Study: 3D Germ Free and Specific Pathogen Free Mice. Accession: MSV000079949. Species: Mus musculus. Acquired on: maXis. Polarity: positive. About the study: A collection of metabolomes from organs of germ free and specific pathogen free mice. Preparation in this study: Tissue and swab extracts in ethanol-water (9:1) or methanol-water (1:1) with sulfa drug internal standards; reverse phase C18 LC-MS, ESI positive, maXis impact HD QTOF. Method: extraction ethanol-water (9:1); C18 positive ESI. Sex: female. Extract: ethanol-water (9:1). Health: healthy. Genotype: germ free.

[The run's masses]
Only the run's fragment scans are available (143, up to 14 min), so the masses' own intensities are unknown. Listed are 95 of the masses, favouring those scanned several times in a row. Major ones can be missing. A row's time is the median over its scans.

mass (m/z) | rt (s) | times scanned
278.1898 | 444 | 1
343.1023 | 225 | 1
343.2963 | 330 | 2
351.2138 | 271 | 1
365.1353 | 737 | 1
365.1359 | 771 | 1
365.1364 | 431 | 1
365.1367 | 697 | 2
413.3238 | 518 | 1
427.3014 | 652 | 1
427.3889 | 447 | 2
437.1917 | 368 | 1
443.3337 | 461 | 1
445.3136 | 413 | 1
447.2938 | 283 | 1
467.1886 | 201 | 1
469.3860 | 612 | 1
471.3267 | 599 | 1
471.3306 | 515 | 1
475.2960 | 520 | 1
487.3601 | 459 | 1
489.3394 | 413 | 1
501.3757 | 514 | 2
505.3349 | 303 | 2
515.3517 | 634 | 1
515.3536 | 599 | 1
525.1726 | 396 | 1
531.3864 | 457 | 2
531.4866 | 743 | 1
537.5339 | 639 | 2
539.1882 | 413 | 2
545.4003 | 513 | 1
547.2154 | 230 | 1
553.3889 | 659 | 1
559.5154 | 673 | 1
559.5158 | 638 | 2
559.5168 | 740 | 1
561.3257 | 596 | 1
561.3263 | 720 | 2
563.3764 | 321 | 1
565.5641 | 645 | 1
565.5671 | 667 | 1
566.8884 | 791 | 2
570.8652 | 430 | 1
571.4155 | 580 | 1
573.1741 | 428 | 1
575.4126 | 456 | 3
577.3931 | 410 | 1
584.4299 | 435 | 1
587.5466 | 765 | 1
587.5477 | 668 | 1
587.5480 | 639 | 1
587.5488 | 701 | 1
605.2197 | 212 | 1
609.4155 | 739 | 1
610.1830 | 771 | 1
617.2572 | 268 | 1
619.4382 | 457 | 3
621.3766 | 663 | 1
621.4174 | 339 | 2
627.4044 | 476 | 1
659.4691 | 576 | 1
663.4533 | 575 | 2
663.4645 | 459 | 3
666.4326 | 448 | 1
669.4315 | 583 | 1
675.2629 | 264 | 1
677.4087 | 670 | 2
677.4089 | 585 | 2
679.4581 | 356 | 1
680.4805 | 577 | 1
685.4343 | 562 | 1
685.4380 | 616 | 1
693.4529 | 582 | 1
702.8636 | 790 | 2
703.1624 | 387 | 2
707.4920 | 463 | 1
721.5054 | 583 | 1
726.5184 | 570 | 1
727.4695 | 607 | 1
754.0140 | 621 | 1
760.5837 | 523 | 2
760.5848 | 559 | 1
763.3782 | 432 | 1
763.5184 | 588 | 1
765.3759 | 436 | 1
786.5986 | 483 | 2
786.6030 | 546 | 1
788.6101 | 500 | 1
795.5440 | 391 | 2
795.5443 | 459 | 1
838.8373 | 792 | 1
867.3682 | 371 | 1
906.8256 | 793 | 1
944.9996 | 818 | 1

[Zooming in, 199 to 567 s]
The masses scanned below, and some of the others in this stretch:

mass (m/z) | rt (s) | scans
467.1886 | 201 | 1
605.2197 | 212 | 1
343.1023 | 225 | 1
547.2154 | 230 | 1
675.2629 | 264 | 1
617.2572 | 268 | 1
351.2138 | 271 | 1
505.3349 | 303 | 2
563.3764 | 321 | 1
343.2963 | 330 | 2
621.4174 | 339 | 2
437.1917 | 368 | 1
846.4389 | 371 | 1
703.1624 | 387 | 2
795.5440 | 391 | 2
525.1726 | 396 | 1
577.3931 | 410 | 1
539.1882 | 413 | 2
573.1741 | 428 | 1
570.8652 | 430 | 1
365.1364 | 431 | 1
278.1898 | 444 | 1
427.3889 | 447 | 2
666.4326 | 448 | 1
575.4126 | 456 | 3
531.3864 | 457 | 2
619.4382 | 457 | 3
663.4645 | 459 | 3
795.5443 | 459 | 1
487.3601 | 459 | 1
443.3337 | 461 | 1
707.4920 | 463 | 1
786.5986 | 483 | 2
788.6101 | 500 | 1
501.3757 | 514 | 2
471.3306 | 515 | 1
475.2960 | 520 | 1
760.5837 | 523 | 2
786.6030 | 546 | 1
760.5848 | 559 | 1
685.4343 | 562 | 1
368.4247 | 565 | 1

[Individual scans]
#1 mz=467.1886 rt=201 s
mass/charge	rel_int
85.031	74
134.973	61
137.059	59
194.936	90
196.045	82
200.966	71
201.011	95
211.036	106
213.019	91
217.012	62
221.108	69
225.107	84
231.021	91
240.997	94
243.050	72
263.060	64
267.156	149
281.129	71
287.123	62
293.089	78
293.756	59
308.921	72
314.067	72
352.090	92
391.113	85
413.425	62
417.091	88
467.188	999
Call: Ion formula probably C21H32NaO10+. A better scan would help confirm this.

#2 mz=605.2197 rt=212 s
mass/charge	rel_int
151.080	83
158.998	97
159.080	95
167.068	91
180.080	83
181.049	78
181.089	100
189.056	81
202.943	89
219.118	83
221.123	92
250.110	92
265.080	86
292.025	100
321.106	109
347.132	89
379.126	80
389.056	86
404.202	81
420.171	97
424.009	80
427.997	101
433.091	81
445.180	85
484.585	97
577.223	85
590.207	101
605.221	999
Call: Composition C28H38NaO13+; not identified further. Another ion of the same compound would help confirm this.

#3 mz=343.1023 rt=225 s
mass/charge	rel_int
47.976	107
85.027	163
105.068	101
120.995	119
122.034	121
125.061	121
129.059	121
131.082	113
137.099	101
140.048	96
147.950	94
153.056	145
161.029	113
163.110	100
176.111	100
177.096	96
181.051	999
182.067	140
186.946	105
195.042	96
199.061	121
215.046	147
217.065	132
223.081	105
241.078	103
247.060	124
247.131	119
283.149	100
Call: Mass differences fit C6H10O5 to 181.051. Low-mass fragments fit 125.061 C7H9O2+. No formula scored well. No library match.

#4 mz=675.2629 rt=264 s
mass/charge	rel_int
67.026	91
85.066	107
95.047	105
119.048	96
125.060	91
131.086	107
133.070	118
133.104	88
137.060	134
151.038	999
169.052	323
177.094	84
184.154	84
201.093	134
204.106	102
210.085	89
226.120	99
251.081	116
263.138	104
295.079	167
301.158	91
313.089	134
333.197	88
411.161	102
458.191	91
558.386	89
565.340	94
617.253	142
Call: Ion formula probably C34H43O14+. A better scan would help confirm this.

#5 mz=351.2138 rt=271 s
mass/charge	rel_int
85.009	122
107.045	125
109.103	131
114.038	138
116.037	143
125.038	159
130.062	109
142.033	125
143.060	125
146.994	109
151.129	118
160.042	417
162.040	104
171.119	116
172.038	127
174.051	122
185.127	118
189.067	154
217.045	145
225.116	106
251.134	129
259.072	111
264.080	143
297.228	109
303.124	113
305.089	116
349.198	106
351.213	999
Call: Ion formula probably C18H32NaO5+. The call may need more than this one scan. Some main peaks are unassigned, so the spectrum may be mixed.

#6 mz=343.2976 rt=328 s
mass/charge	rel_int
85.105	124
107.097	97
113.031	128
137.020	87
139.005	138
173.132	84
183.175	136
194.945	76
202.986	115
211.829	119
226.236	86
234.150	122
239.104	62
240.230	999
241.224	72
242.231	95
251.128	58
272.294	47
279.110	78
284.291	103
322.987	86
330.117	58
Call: Composition C19H39N2O3+; not identified further. A better scan would help confirm this.

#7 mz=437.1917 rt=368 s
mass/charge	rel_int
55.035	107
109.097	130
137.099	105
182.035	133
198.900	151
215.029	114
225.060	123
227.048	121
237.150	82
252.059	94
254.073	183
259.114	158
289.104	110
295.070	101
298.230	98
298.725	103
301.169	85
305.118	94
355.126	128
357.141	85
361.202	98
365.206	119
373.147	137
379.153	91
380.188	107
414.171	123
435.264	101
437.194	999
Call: Ion formula probably C24H30NaO6+. A better scan would help confirm this.

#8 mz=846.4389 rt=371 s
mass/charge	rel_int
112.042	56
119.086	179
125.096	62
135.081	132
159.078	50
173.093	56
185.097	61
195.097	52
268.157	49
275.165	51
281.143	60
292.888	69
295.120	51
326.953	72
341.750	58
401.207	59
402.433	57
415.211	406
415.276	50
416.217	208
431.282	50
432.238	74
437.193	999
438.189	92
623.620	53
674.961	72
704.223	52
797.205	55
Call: Ion formula probably C48H64NO12+. Another ion of the same compound would help confirm this.
Assigned peaks:
  119.086 = C9H11+
  125.096 = C8H13O+
  135.081 = C9H11O+
  185.097 = C13H13O+
  275.165 = C17H23O3+
  415.211 = C24H31O6+
  416.217 = C24H32O6+•
  432.238 = C24H34NO6+
  437.193 = C26H29O6+
  438.189 = C25H28NO6+

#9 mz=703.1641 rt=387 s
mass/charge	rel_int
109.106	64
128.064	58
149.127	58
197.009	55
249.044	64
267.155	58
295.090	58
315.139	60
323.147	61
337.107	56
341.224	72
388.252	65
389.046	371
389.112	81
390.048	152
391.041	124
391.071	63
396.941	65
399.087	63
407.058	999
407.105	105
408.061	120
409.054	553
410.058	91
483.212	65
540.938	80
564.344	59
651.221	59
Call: Ranked ion formulas (unconfirmed): C28H35N2O17S+, score 0.21. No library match.

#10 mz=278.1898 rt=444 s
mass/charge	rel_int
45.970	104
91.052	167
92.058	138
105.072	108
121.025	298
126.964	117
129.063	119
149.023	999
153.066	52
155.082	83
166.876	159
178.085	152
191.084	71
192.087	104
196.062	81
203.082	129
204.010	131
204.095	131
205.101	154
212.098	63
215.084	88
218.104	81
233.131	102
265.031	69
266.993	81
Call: Ion formula probably C20H24N+. The call may need more than this one scan. Some main peaks are unassigned, so the spectrum may be mixed.

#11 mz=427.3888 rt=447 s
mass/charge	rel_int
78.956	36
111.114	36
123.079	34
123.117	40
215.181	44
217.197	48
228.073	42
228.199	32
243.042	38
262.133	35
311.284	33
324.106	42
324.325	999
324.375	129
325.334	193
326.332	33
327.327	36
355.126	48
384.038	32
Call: C25H51N2O3+; most likely C25H50N2O3 as [M+H]+. No structure assigned.
Chance of each structure for C25H50N2O3 [M+H]+:
  carboxymethyl-dimethyl-[3-(octadecanoylamino)propyl]azanium, CCCCCCCCCCCCCCCCCC(=O)NCCC[N+](C)(C)CC(=O)[O-] 0.38
  CC(C)CCCCCCCCCCCCCCC(=O)NCCC[N+](C)(C)CC(=O)[O-] 0.06
  other 0.56
Assigned peaks:
  123.117 = C9H15+
  215.181 = C16H23+
  324.325 = C21H42NO+ (loss of C4H9NO2)

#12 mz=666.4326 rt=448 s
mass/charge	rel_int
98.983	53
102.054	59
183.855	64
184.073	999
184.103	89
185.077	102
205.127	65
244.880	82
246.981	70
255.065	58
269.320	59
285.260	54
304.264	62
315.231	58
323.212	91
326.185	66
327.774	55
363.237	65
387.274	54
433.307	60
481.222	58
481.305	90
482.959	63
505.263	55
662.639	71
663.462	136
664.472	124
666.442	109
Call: C33H65NO10P+; most likely C33H64NO10P as [M+H]+. No structure assigned.
Assigned peaks:
  184.073 = C5H15NO4P+
  255.065 = C15H11O4+
  269.320 = C19H41+
  304.264 = C20H34NO+
  315.231 = C21H31O2+
  363.237 = C18H35O7+
  387.274 = C21H39O6+
  433.307 = C23H46O5P+
  481.222 = C21H38O10P+ (loss of C12H27N)

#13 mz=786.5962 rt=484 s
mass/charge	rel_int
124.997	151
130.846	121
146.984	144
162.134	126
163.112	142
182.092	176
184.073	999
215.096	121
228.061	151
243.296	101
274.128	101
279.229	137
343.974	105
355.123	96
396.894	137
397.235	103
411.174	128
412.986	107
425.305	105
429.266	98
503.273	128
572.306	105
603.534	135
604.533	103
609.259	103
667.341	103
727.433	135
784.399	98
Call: Ion formula probably C44H85NO8P+.

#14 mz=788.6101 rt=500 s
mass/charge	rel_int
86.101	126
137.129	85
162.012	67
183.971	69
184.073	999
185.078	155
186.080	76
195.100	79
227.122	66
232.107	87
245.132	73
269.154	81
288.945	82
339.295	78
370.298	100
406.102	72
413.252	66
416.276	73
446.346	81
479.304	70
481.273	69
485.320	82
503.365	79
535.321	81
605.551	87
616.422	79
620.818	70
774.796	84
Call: Ion formula probably C44H87NO8P+. A better scan would help confirm this.
Assigned peaks:
  184.073 = C5H15NO4P+
  245.132 = C19H17+
  269.154 = C18H21O2+
  416.276 = C18H43NO7P+
  605.551 = C39H73O4+ (loss of C5H14NO4P)

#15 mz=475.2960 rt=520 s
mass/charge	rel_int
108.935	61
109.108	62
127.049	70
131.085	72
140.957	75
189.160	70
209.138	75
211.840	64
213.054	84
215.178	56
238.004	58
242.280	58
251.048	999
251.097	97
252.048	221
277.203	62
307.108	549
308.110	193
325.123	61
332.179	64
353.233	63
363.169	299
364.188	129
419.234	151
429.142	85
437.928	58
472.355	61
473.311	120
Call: C28H44O4P+; most likely C28H43O4P as [M+H]+. No structure assigned. Likely class: Organic phosphoric acids and derivatives.
Chance of each structure for C28H43O4P [M+H]+:
  CC(C)(C)CC(C)(C)c1ccc(OP(=O)(O)Oc2ccc(C(C)(C)CC(C)(C)C)cc2)cc1 0.30
  bis(4-tert-butylphenyl) 2-ethylhexyl phosphate, CCCCC(CC)COP(=O)(Oc1ccc(C(C)(C)C)cc1)Oc1ccc(C(C)(C)C)cc1 0.18
  bis(2,4-ditert-butylphenyl) hydrogen phosphate, CC(C)(C)c1ccc(OP(=O)(O)Oc2ccc(C(C)(C)C)cc2C(C)(C)C)c(C(C)(C)C)c1 0.11
  bis(4-octylphenyl) hydrogen phosphate, CCCCCCCCc1ccc(OP(=O)(O)Oc2ccc(CCCCCCCC)cc2)cc1 0.06
  other 0.35
Assigned peaks:
  131.085 = C10H11+
  307.108 = C16H20O4P+ (loss of C12H24)
  419.234 = C24H36O4P+ (loss of C4H8)

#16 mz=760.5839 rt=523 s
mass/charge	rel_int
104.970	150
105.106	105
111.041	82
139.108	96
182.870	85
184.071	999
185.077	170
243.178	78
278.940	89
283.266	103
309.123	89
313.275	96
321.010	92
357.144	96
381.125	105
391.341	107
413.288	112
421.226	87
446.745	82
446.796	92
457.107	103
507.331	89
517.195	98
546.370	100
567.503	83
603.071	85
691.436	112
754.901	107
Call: Composition C42H83NO8P+; not identified further.

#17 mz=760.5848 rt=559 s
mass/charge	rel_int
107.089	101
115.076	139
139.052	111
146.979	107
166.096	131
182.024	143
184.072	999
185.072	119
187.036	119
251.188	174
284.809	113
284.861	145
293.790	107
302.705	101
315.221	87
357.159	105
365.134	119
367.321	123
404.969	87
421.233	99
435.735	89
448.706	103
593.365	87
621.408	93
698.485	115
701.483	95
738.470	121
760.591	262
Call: C42H83NO8P+; most likely C42H82NO8P as [M+H]+. No structure assigned.
Assigned peaks:
  115.076 = C6H11O2+
  139.052 = C4H12O3P+
  184.072 = C5H15NO4P+
  187.036 = C4H12O6P+
  251.188 = C15H25NO2+•
  367.321 = C23H43O3+
  421.233 = C20H38O7P+
  760.591 = C42H83NO8P+ (precursor)

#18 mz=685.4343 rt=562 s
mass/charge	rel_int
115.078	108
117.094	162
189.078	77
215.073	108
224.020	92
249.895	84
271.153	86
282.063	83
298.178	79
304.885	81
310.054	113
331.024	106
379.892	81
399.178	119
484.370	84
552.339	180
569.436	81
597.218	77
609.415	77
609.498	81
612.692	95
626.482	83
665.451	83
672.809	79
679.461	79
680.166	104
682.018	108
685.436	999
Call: Ion formula probably C42H63NaO4P+. Another ion of the same compound would help confirm this.

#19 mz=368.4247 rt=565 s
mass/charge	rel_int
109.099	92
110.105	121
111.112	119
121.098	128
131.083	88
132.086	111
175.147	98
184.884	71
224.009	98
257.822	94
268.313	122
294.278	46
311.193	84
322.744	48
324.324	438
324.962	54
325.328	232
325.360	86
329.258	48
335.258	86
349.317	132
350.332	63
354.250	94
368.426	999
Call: Ion formula probably C25H54N+. Some main peaks are unassigned, so the spectrum may be mixed.

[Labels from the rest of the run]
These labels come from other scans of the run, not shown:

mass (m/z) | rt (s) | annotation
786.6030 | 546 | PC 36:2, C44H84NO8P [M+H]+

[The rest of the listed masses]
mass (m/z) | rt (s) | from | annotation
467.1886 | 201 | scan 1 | tentatively C21H32NaO10+
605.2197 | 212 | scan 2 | probably C28H38NaO13+
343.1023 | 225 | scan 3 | not assigned
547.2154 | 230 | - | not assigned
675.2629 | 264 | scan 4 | tentatively C34H43O14+
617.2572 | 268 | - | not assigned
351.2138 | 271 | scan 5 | tentatively C18H32NaO5+ (the spectrum may be mixed)
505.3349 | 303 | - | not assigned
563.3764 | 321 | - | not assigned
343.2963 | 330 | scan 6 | probably C19H39N2O3+
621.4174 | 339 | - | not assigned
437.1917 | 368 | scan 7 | tentatively C24H30NaO6+
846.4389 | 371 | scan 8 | tentatively C48H64NO12+
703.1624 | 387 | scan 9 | not assigned
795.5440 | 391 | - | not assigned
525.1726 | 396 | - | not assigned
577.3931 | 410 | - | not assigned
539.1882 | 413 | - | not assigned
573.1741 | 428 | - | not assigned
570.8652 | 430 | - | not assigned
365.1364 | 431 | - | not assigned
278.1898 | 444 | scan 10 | tentatively C20H24N+ (the spectrum may be mixed)
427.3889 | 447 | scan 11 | probably C25H50N2O3 [M+H]+
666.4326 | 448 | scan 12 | probably C33H64NO10P [M+H]+
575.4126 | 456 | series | likely a PEG-type polymer or detergent, in a series 44.026 Da apart in neutral mass
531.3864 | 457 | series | likely a PEG-type polymer or detergent, in a series 44.026 Da apart in neutral mass
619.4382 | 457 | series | likely a PEG-type polymer or detergent, in a series 44.026 Da apart in neutral mass
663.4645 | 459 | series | likely a PEG-type polymer or detergent, in a series 44.026 Da apart in neutral mass
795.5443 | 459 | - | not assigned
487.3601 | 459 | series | likely a PEG-type polymer or detergent, in a series 44.026 Da apart in neutral mass
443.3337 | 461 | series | likely a PEG-type polymer or detergent, in a series 44.026 Da apart in neutral mass
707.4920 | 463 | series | likely a PEG-type polymer or detergent, in a series 44.026 Da apart in neutral mass
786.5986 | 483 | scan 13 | tentatively C44H85NO8P+
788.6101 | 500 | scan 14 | tentatively C44H87NO8P+
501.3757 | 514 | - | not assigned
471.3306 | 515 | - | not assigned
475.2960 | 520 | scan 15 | probably C28H43O4P [M+H]+
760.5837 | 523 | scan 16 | probably C42H83NO8P+
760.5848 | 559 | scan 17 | probably C42H82NO8P [M+H]+
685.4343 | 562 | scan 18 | tentatively C42H63NaO4P+
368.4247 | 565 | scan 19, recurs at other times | tentatively C25H54N+ (the spectrum may be mixed) (perhaps background, or a peak's tail)